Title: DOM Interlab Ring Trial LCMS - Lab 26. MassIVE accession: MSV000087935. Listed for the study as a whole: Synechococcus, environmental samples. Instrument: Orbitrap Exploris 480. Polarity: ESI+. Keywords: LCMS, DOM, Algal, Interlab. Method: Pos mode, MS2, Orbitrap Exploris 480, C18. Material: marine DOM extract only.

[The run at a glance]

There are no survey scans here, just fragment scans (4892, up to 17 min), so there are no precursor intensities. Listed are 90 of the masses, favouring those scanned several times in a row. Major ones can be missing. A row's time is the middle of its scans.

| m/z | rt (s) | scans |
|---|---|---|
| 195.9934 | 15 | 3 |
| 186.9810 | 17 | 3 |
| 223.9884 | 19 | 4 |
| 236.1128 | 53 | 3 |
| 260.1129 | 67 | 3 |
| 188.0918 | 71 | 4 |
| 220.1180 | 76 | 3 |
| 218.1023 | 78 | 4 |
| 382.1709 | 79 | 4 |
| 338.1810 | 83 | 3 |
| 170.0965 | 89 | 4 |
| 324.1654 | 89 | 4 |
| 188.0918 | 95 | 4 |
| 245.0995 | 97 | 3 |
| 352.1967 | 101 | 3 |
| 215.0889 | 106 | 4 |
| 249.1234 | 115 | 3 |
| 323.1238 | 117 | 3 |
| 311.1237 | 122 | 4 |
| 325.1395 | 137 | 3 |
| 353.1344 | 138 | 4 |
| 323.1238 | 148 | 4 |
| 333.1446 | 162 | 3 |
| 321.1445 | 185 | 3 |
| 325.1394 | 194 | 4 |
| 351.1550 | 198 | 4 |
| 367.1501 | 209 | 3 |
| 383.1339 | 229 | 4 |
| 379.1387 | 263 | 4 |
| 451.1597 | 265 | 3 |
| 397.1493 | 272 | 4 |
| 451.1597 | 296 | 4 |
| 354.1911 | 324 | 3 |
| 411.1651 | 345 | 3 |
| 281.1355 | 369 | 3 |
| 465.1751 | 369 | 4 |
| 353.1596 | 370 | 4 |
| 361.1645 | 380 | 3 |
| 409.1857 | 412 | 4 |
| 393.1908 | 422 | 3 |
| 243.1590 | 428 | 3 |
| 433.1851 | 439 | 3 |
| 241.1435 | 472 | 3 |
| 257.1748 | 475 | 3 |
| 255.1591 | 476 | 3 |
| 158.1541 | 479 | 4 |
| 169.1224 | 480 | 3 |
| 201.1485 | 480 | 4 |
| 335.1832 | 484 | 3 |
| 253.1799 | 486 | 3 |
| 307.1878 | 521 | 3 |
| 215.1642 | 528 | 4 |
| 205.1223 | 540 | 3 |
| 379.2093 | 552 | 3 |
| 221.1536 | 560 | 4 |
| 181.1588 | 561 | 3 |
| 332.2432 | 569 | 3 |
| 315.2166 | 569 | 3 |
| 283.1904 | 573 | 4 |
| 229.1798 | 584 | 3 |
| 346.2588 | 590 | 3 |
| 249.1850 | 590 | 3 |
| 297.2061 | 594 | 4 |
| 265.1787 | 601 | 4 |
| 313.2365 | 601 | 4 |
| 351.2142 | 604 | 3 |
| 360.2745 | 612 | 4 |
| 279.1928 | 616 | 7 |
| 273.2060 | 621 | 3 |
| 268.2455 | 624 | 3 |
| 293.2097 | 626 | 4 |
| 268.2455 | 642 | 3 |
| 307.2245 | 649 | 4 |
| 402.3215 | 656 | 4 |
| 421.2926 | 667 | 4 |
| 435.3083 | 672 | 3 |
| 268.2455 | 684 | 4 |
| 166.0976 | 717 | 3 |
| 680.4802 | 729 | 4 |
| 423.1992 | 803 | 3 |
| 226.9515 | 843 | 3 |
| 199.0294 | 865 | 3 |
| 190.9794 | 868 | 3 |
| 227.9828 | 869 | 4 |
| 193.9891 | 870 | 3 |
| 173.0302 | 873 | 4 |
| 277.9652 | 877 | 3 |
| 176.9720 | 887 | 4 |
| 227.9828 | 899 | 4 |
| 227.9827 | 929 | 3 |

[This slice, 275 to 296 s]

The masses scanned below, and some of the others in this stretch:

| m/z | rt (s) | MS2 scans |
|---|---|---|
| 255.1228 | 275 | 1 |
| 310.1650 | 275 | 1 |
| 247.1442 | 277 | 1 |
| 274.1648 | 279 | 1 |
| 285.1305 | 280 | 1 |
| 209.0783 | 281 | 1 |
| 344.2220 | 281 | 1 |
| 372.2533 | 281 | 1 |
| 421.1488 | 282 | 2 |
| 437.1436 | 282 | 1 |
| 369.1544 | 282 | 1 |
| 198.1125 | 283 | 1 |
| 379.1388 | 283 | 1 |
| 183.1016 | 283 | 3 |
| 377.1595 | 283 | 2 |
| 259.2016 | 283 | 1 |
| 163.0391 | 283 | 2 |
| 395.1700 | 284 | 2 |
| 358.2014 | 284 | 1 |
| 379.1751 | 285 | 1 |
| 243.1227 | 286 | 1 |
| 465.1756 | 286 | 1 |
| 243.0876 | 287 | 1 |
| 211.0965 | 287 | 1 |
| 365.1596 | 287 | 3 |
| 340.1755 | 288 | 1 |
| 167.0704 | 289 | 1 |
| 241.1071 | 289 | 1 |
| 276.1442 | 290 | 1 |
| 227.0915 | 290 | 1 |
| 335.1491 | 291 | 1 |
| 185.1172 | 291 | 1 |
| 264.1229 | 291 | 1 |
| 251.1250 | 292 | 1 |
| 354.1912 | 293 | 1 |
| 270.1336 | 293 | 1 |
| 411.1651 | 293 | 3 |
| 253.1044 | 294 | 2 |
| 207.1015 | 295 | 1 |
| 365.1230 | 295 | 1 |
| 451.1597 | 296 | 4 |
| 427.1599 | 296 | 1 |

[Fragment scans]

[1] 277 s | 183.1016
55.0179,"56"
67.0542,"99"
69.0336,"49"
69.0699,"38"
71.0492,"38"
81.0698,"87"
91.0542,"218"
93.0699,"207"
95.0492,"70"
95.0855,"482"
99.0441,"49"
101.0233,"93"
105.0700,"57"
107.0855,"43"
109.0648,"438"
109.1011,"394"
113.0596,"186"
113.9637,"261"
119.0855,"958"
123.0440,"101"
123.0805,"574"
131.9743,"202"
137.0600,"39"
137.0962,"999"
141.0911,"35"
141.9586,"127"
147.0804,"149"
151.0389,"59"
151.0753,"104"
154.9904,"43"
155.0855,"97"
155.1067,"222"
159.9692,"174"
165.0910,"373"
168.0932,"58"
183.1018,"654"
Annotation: Ion formula C10H15O3+; adduct and structure open. Estimated probability 1.00.
Assigned peaks:
55.0179 C3H3O+
67.0542 C5H7+
69.0336 C4H5O+
81.0698 C6H9+
91.0542 C7H7+ (C3H8O3 lost)
93.0699 C7H9+ (C3H6O3 lost)
95.0492 C6H7O+ (C4H8O2 lost)
95.0855 C7H11+ (C3H4O3 lost)
99.0441 C5H7O2+ (C5H8O lost)
101.0233 C4H5O3+ (C6H10 lost)
105.0700 C8H9+ (C2H6O3 lost)
107.0855 C8H11+ (C2H4O3 lost)
109.0648 C7H9O+ (C3H6O2 lost)
109.1011 C8H13+ (C2H2O3 lost)
113.0596 C6H9O2+ (C4H6O lost)
119.0855 C9H11+ (CH2O2 + H2O lost)
123.0440 C7H7O2+ (C3H8O lost)
123.0805 C8H11O+ (C2H4O2 lost)
137.0962 C9H13O+ (CH2O2 lost)
147.0804 C10H11O+ (2 H2O lost)
151.0753 C9H11O2+ (CH4O lost)
155.1067 C9H15O2+ (CO lost)
165.0910 C10H13O2+ (H2O lost)
183.1018 C10H15O3+ precursor

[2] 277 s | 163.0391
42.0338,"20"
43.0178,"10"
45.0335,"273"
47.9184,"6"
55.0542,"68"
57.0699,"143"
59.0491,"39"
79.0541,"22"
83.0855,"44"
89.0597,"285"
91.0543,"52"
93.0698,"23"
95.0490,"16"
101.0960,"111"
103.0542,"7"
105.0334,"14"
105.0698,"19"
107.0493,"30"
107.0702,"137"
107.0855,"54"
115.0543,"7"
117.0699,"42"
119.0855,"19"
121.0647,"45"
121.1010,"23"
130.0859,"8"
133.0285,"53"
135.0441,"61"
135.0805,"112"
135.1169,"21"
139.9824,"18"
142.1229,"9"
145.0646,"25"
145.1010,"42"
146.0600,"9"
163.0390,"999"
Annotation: Ion formula probably C9H7O3+.

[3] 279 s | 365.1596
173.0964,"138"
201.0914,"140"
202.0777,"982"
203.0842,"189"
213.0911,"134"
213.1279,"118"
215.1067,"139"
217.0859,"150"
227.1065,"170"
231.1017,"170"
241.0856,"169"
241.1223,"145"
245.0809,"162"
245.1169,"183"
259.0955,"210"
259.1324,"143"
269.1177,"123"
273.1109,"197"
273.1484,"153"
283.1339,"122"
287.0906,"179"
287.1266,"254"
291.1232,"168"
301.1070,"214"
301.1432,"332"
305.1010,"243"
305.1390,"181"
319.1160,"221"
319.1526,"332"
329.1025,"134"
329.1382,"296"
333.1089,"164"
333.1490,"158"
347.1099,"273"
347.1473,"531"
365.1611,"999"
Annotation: Ion C19H25O7+, likely [M+H]+ of C19H24O7; structure open. Estimated probability 0.91.
Assigned peaks:
173.0964 C12H13O+
201.0914 C13H13O2+
213.0911 C14H13O2+
213.1279 C15H17O+
215.1067 C14H15O2+
217.0859 C13H13O3+
227.1065 C15H15O2+
231.1017 C14H15O3+
241.1223 C16H17O2+
245.0809 C14H13O4+
245.1169 C15H17O3+
259.1324 C16H19O3+
269.1177 C17H17O3+
273.1484 C17H21O3+ (C2H4O4 lost)
283.1339 C18H19O3+
287.0906 C16H15O5+
291.1232 C16H19O5+ (C3H6O2 lost)
301.1070 C17H17O5+
301.1432 C18H21O4+ (CH2O2 + H2O lost)
305.1390 C17H21O5+ (C2H4O2 lost)
329.1382 C19H21O5+ (2 H2O lost)
365.1611 C19H25O7+ precursor

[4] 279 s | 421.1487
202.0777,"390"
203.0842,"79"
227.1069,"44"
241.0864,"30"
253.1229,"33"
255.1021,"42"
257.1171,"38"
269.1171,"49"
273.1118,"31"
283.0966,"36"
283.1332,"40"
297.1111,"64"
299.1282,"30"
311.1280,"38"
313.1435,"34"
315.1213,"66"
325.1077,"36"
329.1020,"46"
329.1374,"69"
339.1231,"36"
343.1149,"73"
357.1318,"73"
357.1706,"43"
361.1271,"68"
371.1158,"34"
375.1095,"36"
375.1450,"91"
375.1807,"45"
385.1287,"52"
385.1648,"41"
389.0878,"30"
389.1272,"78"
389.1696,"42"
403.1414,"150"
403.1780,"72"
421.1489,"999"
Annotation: Ion C21H25O9+, likely [M+H]+ of C21H24O9; structure open.

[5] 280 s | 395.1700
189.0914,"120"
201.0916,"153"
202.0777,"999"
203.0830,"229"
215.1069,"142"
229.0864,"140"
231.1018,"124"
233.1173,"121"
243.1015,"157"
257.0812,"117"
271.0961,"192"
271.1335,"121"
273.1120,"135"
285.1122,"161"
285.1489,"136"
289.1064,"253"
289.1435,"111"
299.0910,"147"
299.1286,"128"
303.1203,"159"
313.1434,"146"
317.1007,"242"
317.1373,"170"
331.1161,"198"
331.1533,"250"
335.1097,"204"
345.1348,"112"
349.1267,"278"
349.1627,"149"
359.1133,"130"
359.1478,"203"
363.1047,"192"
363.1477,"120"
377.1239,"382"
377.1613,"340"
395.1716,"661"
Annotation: Ion C20H27O8+, likely [M+H]+ of C20H26O8; structure open. Estimated probability 0.93.
Assigned peaks:
189.0914 C12H13O2+
201.0916 C13H13O2+
215.1069 C14H15O2+
229.0864 C14H13O3+
231.1018 C14H15O3+
233.1173 C14H17O3+
243.1015 C15H15O3+
271.1335 C17H19O3+
273.1120 C16H17O4+
285.1122 C17H17O4+
285.1489 C18H21O3+
289.1064 C16H17O5+
289.1435 C17H21O4+
299.0910 C17H15O5+
299.1286 C18H19O4+
313.1434 C19H21O4+
331.1533 C19H23O5+ (CH2O2 + H2O lost)
395.1716 C20H27O8+ precursor

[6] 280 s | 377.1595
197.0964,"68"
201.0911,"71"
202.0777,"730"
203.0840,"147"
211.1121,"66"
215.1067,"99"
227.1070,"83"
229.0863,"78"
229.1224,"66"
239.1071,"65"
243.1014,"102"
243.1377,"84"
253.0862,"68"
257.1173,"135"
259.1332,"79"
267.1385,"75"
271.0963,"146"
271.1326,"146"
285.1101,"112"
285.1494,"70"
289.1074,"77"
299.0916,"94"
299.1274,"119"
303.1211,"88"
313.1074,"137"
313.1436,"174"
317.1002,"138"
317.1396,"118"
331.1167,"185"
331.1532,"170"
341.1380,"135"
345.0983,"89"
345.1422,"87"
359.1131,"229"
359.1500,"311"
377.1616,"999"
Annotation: Ion formula C20H25O7+; adduct and structure open. Estimated probability 1.00.
Assigned peaks:
197.0964 C14H13O+
201.0911 C13H13O2+
211.1121 C15H15O+
215.1067 C14H15O2+
227.1070 C15H15O2+
229.0863 C14H13O3+
229.1224 C15H17O2+
239.1071 C16H15O2+
243.1014 C15H15O3+
243.1377 C16H19O2+
257.1173 C16H17O3+
259.1332 C16H19O3+
267.1385 C18H19O2+
271.0963 C16H15O4+
271.1326 C17H19O3+
285.1494 C18H21O3+ (C2H4O4 lost)
289.1074 C16H17O5+ (C4H8O2 lost)
299.0916 C17H15O5+
299.1274 C18H19O4+ (C2H6O3 lost)
313.1074 C18H17O5+
313.1436 C19H21O4+ (CH2O2 + H2O lost)
331.1167 C18H19O6+ (C2H6O lost)
331.1532 C19H23O5+ (CH2O2 lost)
341.1380 C20H21O5+ (2 H2O lost)
359.1500 C20H23O6+ (H2O lost)
377.1616 C20H25O7+ precursor

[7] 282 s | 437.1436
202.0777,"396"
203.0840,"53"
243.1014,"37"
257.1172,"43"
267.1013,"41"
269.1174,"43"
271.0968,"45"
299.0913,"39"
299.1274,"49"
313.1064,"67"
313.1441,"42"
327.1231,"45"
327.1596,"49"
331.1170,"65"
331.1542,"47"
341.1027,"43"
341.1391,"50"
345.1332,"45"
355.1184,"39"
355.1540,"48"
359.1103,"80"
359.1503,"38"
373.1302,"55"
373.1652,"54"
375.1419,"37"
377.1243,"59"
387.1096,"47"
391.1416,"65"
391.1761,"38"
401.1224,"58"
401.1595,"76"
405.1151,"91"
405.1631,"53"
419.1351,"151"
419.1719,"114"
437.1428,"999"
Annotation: Ion formula probably C21H25O10+. Estimated probability 0.76.
Assigned peaks:
243.1014 C15H15O3+
257.1172 C16H17O3+
267.1013 C17H15O3+
269.1174 C17H17O3+
271.0968 C16H15O4+
299.0913 C17H15O5+
299.1274 C18H19O4+
313.1064 C18H17O5+
313.1441 C19H21O4+
327.1231 C19H19O5+
331.1170 C18H19O6+
331.1542 C19H23O5+
341.1027 C19H17O6+
341.1391 C20H21O5+ (CH4O5 lost)
345.1332 C19H21O6+ (C2H4O4 lost)
355.1184 C20H19O6+
401.1224 C21H21O8+ (2 H2O lost)
437.1428 C21H25O10+ precursor

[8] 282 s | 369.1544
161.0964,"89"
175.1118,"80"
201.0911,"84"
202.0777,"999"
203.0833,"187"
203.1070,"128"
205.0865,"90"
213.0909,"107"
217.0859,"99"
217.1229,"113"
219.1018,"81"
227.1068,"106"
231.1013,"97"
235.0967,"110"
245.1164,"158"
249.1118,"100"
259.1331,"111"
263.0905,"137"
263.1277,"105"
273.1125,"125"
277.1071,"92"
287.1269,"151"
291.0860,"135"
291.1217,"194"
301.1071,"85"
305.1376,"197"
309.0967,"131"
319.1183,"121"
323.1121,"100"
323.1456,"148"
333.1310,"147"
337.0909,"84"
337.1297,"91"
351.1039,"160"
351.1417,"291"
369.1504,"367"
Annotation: Ion C18H25O8+, likely [M+H]+ of C18H24O8; structure open. Estimated probability 0.84.
Assigned peaks:
161.0964 C11H13O+
175.1118 C12H15O+
201.0911 C13H13O2+
203.1070 C13H15O2+
205.0865 C12H13O3+
217.0859 C13H13O3+
217.1229 C14H17O2+
219.1018 C13H15O3+
227.1068 C15H15O2+
231.1013 C14H15O3+
235.0967 C13H15O4+
245.1164 C15H17O3+
249.1118 C14H17O4+
259.1331 C16H19O3+
263.0905 C14H15O5+
263.1277 C15H19O4+
273.1125 C16H17O4+
277.1071 C15H17O5+ (C3H8O3 lost)
287.1269 C17H19O4+
291.0860 C15H15O6+
301.1071 C17H17O5+
305.1376 C17H21O5+ (CH2O2 + H2O lost)
309.0967 C15H17O7+ (C3H8O lost)
319.1183 C17H19O6+
323.1121 C16H19O7+ (C2H6O lost)
369.1504 C18H25O8+ precursor

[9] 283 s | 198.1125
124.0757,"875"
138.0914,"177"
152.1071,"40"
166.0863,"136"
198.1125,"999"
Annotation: Ion C10H16NO3+, likely [M+H]+ of C10H15NO3; structure open. Estimated probability 0.73.
Assigned peaks:
124.0757 C7H10NO+ (C3H6O2 lost)
138.0914 C8H12NO+ (C2H4O2 lost)
152.1071 C9H14NO+ (CH2O2 lost)
166.0863 C9H12NO2+ (CH4O lost)
198.1125 C10H16NO3+ precursor

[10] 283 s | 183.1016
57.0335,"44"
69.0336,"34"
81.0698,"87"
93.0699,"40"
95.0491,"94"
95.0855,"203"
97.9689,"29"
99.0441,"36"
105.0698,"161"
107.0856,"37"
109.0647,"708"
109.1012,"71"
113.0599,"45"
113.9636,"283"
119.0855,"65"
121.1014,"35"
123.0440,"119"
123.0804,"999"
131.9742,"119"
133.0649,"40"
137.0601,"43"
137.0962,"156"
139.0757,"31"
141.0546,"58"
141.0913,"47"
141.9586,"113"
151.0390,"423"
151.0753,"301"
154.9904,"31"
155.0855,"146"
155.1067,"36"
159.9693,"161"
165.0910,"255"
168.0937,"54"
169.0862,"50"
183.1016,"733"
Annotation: Ion formula C10H15O3+; adduct and structure open. Estimated probability 0.98.
Assigned peaks:
57.0335 C3H5O+
81.0698 C6H9+
95.0491 C6H7O+ (C4H8O2 lost)
95.0855 C7H11+ (C3H4O3 lost)
105.0698 C8H9+ (C2H6O3 lost)
109.0647 C7H9O+ (C3H6O2 lost)
109.1012 C8H13+ (C2H2O3 lost)
113.0599 C6H9O2+ (C4H6O lost)
119.0855 C9H11+ (CH2O2 + H2O lost)
123.0440 C7H7O2+ (C3H8O lost)
123.0804 C8H11O+ (C2H4O2 lost)
133.0649 C9H9O+
137.0601 C8H9O2+ (C2H6O lost)
137.0962 C9H13O+ (CH2O2 lost)
141.0546 C7H9O3+ (C3H6 lost)
141.0913 C8H13O2+ (C2H2O lost)
151.0753 C9H11O2+ (CH4O lost)
165.0910 C10H13O2+ (H2O lost)
169.0862 C9H13O3+ (CH2 lost)
183.1016 C10H15O3+ precursor

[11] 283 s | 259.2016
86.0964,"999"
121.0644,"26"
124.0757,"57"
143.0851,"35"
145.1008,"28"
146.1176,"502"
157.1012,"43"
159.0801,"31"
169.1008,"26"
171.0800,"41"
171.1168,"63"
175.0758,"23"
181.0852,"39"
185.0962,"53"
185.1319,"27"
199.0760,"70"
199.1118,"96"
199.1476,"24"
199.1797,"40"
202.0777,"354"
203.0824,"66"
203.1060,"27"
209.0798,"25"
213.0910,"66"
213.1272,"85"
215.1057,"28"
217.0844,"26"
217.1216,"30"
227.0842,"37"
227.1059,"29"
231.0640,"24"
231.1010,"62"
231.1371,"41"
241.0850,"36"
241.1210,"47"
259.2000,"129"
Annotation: [M+H]+ of C13H26N2O3; a weak lead is Leu-leu-ome, COC(=O)C(CC(C)C)NC(=O)C(N)CC(C)C or something close to it. Estimated probability 0.56. Likely class: Carboxylic acids and derivatives.
Assigned peaks:
86.0964 C5H12N+
124.0757 C7H10NO+
146.1176 C7H16NO2+
259.2000 C13H27N2O3+ precursor

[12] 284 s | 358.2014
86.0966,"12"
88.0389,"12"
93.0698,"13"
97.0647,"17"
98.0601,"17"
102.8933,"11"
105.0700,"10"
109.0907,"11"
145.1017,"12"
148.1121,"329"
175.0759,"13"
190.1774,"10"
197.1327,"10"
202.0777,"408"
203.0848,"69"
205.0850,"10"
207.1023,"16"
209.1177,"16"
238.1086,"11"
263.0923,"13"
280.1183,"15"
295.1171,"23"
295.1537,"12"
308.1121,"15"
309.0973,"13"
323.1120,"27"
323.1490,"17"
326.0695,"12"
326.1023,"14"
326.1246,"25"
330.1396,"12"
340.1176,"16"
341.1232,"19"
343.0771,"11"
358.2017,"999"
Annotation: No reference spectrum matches. Candidate ion formulas, none certain: C21H28NO4+, score 0.13. Small ions: 148.1121 C10H14N+.

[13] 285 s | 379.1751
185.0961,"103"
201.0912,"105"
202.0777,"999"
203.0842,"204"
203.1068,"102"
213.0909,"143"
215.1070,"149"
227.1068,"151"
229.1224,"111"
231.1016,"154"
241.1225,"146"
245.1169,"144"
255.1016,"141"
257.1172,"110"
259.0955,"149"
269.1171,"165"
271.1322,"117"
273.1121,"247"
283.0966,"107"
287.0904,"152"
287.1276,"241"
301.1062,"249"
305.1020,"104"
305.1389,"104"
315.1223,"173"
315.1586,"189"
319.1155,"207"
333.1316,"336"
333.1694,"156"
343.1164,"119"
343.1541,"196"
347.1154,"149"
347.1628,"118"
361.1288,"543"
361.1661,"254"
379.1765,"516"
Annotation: Ion C20H27O7+, likely [M+H]+ of C20H26O7; structure open. Estimated probability 0.84.
Assigned peaks:
185.0961 C13H13O+
201.0912 C13H13O2+
203.1068 C13H15O2+
213.0909 C14H13O2+
215.1070 C14H15O2+
227.1068 C15H15O2+
229.1224 C15H17O2+
231.1016 C14H15O3+
241.1225 C16H17O2+
245.1169 C15H17O3+
257.1172 C16H17O3+
259.0955 C15H15O4+
269.1171 C17H17O3+
271.1322 C17H19O3+
273.1121 C16H17O4+
283.0966 C17H15O4+
287.1276 C17H19O4+ (C3H8O3 lost)
301.1062 C17H17O5+
305.1020 C16H17O6+ (C4H10O lost)
305.1389 C17H21O5+ (C3H6O2 lost)
315.1223 C18H19O5+
315.1586 C19H23O4+ (CH2O2 + H2O lost)
333.1694 C19H25O5+ (CH2O2 lost)
343.1541 C20H23O5+ (2 H2O lost)
379.1765 C20H27O7+ precursor

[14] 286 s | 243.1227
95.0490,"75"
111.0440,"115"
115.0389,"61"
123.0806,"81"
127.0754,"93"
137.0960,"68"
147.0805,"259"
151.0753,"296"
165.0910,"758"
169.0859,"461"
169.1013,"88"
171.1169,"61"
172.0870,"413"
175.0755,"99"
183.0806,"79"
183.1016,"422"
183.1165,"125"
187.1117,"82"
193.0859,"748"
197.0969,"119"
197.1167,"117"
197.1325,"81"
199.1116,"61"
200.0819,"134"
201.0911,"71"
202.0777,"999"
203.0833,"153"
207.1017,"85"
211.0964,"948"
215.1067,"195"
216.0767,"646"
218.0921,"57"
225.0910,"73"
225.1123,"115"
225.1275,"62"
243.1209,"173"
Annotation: Ion C12H19O5+, likely [M+H]+ of C12H18O5; structure open. Estimated probability 0.91.
Assigned peaks:
95.0490 C6H7O+
111.0440 C6H7O2+
115.0389 C5H7O3+
123.0806 C8H11O+
127.0754 C7H11O2+
137.0960 C9H13O+
147.0805 C10H11O+
151.0753 C9H11O2+ (C3H8O3 lost)
165.0910 C10H13O2+ (C2H6O3 lost)
169.0859 C9H13O3+ (C3H6O2 lost)
175.0755 C11H11O2+
183.1016 C10H15O3+ (C2H4O2 lost)
193.0859 C11H13O3+
197.1167 C11H17O3+ (CH2O2 lost)
207.1017 C12H15O3+ (2 H2O lost)
211.0964 C11H15O4+ (CH4O lost)
225.1123 C12H17O4+ (H2O lost)
243.1209 C12H19O5+ precursor

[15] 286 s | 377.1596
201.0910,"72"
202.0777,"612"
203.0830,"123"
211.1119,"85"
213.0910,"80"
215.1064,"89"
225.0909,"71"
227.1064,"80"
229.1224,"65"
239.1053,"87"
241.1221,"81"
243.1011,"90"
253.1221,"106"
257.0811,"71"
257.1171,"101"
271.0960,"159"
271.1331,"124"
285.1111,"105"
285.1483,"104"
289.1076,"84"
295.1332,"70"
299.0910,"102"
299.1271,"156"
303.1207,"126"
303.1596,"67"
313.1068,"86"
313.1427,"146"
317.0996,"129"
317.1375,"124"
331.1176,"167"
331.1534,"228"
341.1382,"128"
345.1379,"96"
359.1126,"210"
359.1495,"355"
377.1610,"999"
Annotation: Ion formula C20H25O7+; adduct and structure open. Estimated probability 1.00.
Assigned peaks:
201.0910 C13H13O2+
211.1119 C15H15O+
213.0910 C14H13O2+
215.1064 C14H15O2+
225.0909 C15H13O2+
227.1064 C15H15O2+
229.1224 C15H17O2+
241.1221 C16H17O2+
243.1011 C15H15O3+
253.1221 C17H17O2+
257.0811 C15H13O4+
257.1171 C16H17O3+
271.0960 C16H15O4+
271.1331 C17H19O3+
285.1483 C18H21O3+ (C2H4O4 lost)
289.1076 C16H17O5+ (C4H8O2 lost)
295.1332 C19H19O3+
299.0910 C17H15O5+
299.1271 C18H19O4+ (C2H6O3 lost)
303.1596 C18H23O4+ (C2H2O3 lost)
313.1068 C18H17O5+
313.1427 C19H21O4+ (CH2O2 + H2O lost)
317.1375 C18H21O5+ (C2H4O2 lost)
331.1176 C18H19O6+ (C2H6O lost)
331.1534 C19H23O5+ (CH2O2 lost)
341.1382 C20H21O5+ (2 H2O lost)
359.1495 C20H23O6+ (H2O lost)
377.1610 C20H25O7+ precursor

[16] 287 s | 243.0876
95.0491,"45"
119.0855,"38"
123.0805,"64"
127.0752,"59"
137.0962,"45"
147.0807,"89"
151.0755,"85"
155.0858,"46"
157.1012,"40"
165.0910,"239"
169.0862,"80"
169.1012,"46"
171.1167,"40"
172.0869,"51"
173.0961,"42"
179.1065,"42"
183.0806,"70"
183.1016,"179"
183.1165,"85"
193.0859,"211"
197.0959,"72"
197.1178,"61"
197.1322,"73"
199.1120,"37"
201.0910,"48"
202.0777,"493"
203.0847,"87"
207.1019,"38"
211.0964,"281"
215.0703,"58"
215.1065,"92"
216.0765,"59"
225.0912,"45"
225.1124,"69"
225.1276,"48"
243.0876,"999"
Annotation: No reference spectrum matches. Formula: undetermined. Losses from the precursor: HCN to 216.0765, C2H2O3 to 169.0862. Small ions: 172.0869 C10H10N3+, 169.1012 C13H13+, 169.0862 C9H13O3+, 165.0910 C10H13O2+, 151.0755 C9H11O2+, 137.0962 C9H13O+, 127.0752 C7H11O2+, 123.0805 C8H11O+, 119.0855 C9H11+, 95.0491 C6H7O+.

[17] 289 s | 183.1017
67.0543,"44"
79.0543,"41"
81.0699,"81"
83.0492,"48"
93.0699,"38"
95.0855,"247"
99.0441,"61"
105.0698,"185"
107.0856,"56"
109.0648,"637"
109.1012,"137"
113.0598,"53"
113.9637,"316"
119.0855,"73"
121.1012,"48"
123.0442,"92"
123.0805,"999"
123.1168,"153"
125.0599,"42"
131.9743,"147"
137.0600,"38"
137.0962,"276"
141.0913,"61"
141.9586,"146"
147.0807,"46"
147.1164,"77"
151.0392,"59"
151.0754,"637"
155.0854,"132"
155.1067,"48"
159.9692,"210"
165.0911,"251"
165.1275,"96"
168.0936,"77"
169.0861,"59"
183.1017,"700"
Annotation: Ion formula C10H15O3+; adduct and structure open. Estimated probability 0.98.
Assigned peaks:
67.0543 C5H7+
79.0543 C6H7+
81.0699 C6H9+
83.0492 C5H7O+
95.0855 C7H11+ (C3H4O3 lost)
99.0441 C5H7O2+ (C5H8O lost)
105.0698 C8H9+ (C2H6O3 lost)
107.0856 C8H11+ (C2H4O3 lost)
109.0648 C7H9O+ (C3H6O2 lost)
109.1012 C8H13+ (C2H2O3 lost)
113.0598 C6H9O2+ (C4H6O lost)
119.0855 C9H11+ (CH2O2 + H2O lost)
121.1012 C9H13+ (CH2O3 lost)
123.0442 C7H7O2+ (C3H8O lost)
123.0805 C8H11O+ (C2H4O2 lost)
125.0599 C7H9O2+ (C3H6O lost)
137.0962 C9H13O+ (CH2O2 lost)
141.0913 C8H13O2+ (C2H2O lost)
147.0807 C10H11O+ (2 H2O lost)
151.0754 C9H11O2+ (CH4O lost)
155.1067 C9H15O2+ (CO lost)
165.0911 C10H13O2+ (H2O lost)
169.0861 C9H13O3+ (CH2 lost)
183.1017 C10H15O3+ precursor

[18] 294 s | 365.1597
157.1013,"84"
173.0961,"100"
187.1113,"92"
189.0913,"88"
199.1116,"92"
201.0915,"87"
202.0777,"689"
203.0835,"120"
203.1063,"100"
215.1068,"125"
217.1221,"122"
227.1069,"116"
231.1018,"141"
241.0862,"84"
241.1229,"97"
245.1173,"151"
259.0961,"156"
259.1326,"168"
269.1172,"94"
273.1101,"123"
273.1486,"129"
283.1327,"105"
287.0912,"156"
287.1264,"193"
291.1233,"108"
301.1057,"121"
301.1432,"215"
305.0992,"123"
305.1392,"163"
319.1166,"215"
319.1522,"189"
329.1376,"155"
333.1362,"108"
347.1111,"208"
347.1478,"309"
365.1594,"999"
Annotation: Ion C19H25O7+, likely [M+H]+ of C19H24O7; structure open. Estimated probability 0.92.
Assigned peaks:
157.1013 C12H13+
173.0961 C12H13O+
187.1113 C13H15O+
189.0913 C12H13O2+
199.1116 C14H15O+
201.0915 C13H13O2+
203.1063 C13H15O2+
215.1068 C14H15O2+
217.1221 C14H17O2+
227.1069 C15H15O2+
231.1018 C14H15O3+
241.1229 C16H17O2+
245.1173 C15H17O3+
259.0961 C15H15O4+
259.1326 C16H19O3+
269.1172 C17H17O3+
273.1486 C17H21O3+ (C2H4O4 lost)
283.1327 C18H19O3+
287.0912 C16H15O5+
291.1233 C16H19O5+ (C3H6O2 lost)
301.1432 C18H21O4+ (CH2O2 + H2O lost)
305.1392 C17H21O5+ (C2H4O2 lost)
329.1376 C19H21O5+ (2 H2O lost)
365.1594 C19H25O7+ precursor

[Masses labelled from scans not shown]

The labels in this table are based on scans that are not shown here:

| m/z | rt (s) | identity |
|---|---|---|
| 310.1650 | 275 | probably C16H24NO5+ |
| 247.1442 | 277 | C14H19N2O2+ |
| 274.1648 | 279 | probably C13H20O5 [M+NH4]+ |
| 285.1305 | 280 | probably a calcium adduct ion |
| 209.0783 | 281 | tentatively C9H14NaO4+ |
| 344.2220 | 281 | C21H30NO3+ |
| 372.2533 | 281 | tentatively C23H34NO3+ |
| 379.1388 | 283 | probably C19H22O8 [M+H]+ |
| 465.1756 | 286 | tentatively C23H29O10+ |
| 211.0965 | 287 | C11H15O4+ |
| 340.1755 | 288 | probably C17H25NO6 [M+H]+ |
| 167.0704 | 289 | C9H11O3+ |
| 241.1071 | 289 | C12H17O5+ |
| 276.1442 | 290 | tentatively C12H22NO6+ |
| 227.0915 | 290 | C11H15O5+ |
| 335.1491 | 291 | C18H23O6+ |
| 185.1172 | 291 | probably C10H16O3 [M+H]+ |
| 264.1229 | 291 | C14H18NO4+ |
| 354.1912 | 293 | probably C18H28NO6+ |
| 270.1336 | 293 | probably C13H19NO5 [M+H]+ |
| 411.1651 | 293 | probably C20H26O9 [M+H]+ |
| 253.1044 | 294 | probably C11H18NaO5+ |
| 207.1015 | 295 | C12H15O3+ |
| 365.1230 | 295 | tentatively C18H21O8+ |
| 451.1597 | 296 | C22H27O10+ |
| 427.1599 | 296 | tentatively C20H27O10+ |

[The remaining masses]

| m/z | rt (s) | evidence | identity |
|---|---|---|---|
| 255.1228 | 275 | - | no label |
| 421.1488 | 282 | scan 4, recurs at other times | probably C21H24O9 [M+H]+ (perhaps background, or a peak's tail) |
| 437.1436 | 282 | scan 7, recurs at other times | tentatively C21H25O10+ (perhaps background, or a peak's tail) |
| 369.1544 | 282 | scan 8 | probably C18H24O8 [M+H]+ |
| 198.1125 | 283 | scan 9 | probably C10H15NO3 [M+H]+ |
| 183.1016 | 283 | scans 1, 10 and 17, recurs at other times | C10H15O3+ (perhaps background, or a peak's tail) |
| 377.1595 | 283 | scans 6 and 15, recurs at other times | C20H25O7+ (perhaps background, or a peak's tail) |
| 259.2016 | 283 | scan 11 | tentatively Leu-leu-ome or an isomer, C13H26N2O3 [M+H]+ |
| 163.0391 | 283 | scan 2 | tentatively C9H7O3+ |
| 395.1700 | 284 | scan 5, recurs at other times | probably C20H26O8 [M+H]+ (perhaps background, or a peak's tail) |
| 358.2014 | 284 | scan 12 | no label |
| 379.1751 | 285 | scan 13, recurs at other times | probably C20H26O7 [M+H]+ (perhaps background, or a peak's tail) |
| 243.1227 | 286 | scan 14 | probably C12H18O5 [M+H]+ |
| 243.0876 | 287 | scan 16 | no label |
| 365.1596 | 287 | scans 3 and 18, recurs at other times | probably C19H24O7 [M+H]+ (perhaps background, or a peak's tail) |
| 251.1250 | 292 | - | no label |